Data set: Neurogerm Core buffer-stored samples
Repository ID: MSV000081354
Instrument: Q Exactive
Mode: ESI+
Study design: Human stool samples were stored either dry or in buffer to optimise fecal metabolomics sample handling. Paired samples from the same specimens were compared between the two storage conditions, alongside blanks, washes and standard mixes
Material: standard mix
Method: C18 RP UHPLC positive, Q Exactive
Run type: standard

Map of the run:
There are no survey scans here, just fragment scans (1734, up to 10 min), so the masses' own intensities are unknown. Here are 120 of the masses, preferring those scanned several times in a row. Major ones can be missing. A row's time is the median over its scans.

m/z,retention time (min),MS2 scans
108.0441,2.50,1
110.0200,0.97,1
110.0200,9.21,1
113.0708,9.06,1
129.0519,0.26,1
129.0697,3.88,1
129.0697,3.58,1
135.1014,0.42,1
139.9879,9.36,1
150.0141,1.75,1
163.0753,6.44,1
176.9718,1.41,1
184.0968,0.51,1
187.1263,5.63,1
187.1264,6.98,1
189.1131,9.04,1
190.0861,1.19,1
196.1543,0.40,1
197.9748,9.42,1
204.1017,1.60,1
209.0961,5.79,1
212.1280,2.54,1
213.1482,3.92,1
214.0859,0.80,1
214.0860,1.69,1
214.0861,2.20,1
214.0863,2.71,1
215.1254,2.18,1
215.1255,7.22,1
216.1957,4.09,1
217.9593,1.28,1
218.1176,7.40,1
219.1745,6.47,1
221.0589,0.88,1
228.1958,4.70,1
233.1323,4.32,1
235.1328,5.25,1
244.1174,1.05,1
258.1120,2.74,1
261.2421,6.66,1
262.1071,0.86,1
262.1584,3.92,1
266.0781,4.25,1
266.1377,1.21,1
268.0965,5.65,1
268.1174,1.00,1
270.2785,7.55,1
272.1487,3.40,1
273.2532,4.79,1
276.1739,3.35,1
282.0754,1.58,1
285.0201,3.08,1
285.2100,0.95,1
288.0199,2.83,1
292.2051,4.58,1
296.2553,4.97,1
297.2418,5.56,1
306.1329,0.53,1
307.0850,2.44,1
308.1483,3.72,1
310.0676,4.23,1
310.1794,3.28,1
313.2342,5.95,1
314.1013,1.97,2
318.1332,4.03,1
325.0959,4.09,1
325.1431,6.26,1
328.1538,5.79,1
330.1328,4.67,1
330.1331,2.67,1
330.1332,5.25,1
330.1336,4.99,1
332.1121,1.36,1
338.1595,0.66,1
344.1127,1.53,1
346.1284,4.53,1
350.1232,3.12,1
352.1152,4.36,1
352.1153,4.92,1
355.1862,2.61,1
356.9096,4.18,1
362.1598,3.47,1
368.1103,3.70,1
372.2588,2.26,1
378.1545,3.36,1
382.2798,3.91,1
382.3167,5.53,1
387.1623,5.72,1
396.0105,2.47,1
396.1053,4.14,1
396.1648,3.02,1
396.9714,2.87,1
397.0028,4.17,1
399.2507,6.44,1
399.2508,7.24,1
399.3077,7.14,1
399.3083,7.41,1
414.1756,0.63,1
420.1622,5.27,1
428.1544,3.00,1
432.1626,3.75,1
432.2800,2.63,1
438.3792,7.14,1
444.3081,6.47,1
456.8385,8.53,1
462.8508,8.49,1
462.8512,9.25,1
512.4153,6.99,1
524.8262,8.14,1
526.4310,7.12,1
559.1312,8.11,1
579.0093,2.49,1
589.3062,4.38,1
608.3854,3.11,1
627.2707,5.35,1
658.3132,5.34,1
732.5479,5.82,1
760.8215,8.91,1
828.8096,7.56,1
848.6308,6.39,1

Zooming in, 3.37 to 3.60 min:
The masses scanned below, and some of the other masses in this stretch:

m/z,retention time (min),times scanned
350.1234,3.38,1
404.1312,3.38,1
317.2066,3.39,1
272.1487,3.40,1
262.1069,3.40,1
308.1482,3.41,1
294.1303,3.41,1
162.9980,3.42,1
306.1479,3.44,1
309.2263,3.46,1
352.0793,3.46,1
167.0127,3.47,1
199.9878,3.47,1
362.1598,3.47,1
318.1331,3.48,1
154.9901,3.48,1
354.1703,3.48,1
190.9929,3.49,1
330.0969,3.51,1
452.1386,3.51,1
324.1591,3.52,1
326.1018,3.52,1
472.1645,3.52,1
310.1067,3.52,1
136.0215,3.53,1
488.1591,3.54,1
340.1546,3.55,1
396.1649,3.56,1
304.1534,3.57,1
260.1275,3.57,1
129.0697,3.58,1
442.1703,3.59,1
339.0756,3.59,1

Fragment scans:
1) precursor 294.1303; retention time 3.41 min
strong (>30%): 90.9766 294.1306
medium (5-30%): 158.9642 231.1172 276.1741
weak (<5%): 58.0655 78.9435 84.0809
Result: Composition C13H21NNaO5+; not identified further. This ion alone may not settle the call.

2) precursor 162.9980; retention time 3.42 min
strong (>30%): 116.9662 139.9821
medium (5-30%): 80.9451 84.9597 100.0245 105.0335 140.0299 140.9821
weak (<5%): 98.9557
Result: Likely inorganic or metal-containing ion. Estimated probability 0.80.

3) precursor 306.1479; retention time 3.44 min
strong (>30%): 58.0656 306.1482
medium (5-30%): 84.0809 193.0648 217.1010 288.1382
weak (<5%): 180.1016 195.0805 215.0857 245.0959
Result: Assigned product ions: 217.1010 C17H13+, 193.0648 C14H9O+, 84.0809 C5H10N+, 58.0656 C3H8N+. Ion formula probably C20H20NO2+. Estimated probability 0.57.

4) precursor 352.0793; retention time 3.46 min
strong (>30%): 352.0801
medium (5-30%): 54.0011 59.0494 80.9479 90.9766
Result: Ion formula probably C17H15NNaO6+. This ion alone may not settle the call.

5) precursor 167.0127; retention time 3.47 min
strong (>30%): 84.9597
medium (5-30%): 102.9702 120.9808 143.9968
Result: Likely inorganic or metal-containing ion. Estimated probability 0.80.

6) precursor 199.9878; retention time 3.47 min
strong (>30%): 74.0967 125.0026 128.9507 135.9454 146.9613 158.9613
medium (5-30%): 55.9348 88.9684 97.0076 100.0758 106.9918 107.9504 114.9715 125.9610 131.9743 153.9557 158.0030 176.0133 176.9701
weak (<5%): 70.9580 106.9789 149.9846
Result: Likely inorganic or metal-containing ion. Estimated probability 0.80.

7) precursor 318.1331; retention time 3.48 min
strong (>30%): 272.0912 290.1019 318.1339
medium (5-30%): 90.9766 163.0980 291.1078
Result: Fragment formulas: 290.1019 C15H16NO5+, 272.0912 C15H14NO4+. Likely formula C17H19NO5 ([M+H]+, ion C17H20NO5+). Estimated probability 0.87.

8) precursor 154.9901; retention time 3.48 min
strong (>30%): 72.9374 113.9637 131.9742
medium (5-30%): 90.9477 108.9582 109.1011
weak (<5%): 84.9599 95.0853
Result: Likely inorganic or metal-containing ion. Estimated probability 0.80.

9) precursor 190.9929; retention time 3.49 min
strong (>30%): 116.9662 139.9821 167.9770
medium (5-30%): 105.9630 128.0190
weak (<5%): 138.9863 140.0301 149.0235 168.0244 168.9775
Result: Likely inorganic or metal-containing ion. Estimated probability 0.80.

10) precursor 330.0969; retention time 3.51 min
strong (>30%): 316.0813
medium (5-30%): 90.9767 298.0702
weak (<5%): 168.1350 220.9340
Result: Assigned product ions: 316.0813 C16H14NO6+, 298.0702 C16H12NO5+. Ion formula probably C17H16NO6+. Estimated probability 0.79.
Possible structures for C17H15NO6 [M+H]+ (probability): COC(=O)c1cn2c(c1C(=O)OC)Cc1cc3c(cc1C2)OCO3, p=0.15; COC(=O)c1cc(C(=O)OC)cc(-c2cc(C(=O)OC)ccn2)c1, p=0.03; COC(=O)c1cc2c(cc1Nc1ccc3c(c1)OCO3)OCCO2, p=0.03; none of these, p=0.79

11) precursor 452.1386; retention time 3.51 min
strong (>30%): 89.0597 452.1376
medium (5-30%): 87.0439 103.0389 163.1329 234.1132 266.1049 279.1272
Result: Tentative formulas, best first: C21H26NO8S+ 0.12. By mass alone: 163.1329 C8H19O3+, 103.0389 C4H7O3+, 89.0597 C4H9O2+, 87.0439 C4H7O2+. Commonly read as 89.0597 (polyethylene glycol unit), though other structures fit.

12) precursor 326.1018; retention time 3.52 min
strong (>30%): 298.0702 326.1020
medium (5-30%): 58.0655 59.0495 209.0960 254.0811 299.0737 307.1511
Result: Assigned product ions: 298.0702 C16H12NO5+, 254.0811 C15H12NO3+, 209.0960 C15H13O+, 59.0495 C3H7O+, 58.0655 C3H8N+. Ion formula probably C18H16NO5+. Estimated probability 0.61.

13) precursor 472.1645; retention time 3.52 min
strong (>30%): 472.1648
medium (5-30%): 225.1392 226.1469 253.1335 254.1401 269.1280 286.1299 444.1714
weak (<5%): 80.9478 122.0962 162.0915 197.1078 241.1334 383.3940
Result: Neutral losses: CO to 444.1714. By mass alone: 122.0962 C8H12N+.

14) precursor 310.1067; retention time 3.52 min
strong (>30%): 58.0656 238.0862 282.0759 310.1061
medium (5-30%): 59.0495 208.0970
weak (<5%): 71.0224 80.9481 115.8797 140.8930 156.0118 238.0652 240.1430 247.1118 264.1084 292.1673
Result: Assigned ions: 282.0759 C16H12NO4+, 238.0862 C15H12NO2+, 58.0656 C3H8N+. Ion formula probably C18H16NO4+. Estimated probability 0.67.
Possible structures for C18H15NO4 [M+H]+ (probability): ethyl 4-(1,3-dioxo-4H-isoquinolin-2-yl)benzoate, CCOC(=O)c1ccc(N2C(=O)Cc3ccccc3C2=O)cc1, p=0.28; none of these, p=0.72

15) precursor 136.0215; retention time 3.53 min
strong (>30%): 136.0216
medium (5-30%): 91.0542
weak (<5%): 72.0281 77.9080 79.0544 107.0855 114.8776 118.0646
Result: Ion formula probably C7H6NS+.

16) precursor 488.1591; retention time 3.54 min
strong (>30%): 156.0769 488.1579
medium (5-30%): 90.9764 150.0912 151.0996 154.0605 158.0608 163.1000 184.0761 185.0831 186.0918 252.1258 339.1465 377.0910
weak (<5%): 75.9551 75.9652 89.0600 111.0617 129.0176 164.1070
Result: By mass alone: 154.0605 C6H8N3O2+, 89.0600 C4H9O2+.

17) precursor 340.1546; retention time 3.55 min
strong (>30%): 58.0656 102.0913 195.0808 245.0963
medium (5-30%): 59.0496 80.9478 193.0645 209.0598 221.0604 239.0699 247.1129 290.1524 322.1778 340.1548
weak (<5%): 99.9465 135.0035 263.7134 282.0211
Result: Tentative formulas, best first: C20H22NO4+ 0.85. The first would be C20H21NO4 as [M+H]+. If C20H22NO4+: fragment formulas: 245.0963 C18H13O+, 221.0604 C15H9O2+, 209.0598 C14H9O2+, 195.0808 C14H11O+, 102.0913 C5H12NO+, 58.0656 C3H8N+.

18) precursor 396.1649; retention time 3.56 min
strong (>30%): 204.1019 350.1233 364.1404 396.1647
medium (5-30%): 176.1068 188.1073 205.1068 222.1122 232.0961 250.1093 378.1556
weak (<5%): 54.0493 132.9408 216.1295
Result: Composition C19H26NO8+; not identified further. A better scan would help confirm this. Estimated probability 0.93.

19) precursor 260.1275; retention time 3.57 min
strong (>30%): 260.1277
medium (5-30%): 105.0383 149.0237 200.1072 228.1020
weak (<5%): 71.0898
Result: Assigned ions: 228.1020 C14H14NO2+, 200.1072 C13H14NO+, 149.0237 C8H5O3+. Likely formula C15H17NO3 ([M+H]+, ion C15H18NO3+). Estimated probability 0.85.

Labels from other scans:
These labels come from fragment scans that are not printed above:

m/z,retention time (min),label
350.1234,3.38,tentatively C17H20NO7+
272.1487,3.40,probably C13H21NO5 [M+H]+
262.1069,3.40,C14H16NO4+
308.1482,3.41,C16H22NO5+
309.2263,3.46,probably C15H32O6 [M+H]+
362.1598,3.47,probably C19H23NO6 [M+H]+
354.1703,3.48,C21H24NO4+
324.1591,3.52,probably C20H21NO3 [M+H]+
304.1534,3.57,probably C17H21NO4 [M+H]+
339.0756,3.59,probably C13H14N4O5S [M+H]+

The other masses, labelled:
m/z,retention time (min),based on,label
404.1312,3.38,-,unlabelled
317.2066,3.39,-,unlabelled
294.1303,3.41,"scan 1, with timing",probably [M+Na]+ of the molecule that gives 272.1487 (C13H21NO5)
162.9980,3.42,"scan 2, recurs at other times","probably an inorganic or metal-containing ion (perhaps background, or a peak's tail)"
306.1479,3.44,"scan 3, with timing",probably [M+H-H2O]+ of the molecule that gives 324.1591 (C20H21NO3)
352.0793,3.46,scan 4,tentatively C17H15NNaO6+
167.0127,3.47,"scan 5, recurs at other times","probably an inorganic or metal-containing ion (perhaps background, or a peak's tail)"
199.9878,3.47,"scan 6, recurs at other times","probably an inorganic or metal-containing ion (perhaps background, or a peak's tail)"
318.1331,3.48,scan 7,probably C17H19NO5 [M+H]+
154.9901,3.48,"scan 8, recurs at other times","probably an inorganic or metal-containing ion (perhaps background, or a peak's tail)"
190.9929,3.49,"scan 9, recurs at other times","probably an inorganic or metal-containing ion (perhaps background, or a peak's tail)"
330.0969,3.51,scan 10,tentatively C17H16NO6+
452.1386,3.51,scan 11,unlabelled
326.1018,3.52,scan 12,tentatively C18H16NO5+
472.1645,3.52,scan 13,unlabelled
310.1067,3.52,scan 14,tentatively C18H16NO4+
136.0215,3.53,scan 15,tentatively C7H6NS+
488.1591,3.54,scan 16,unlabelled
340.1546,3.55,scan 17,unlabelled
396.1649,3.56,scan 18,probably C19H26NO8+
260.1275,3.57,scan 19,probably C15H17NO3 [M+H]+
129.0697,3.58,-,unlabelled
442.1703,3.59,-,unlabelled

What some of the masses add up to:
- At 3.40 min, 2 masses probably come from one molecule, C13H21NO5: 272.1487 [M+H]+ and 294.1303 [M+Na]+.
- At 3.52 min, 2 masses probably come from one molecule, C20H21NO3: 324.1591 [M+H]+ and 306.1479 [M+H-H2O]+.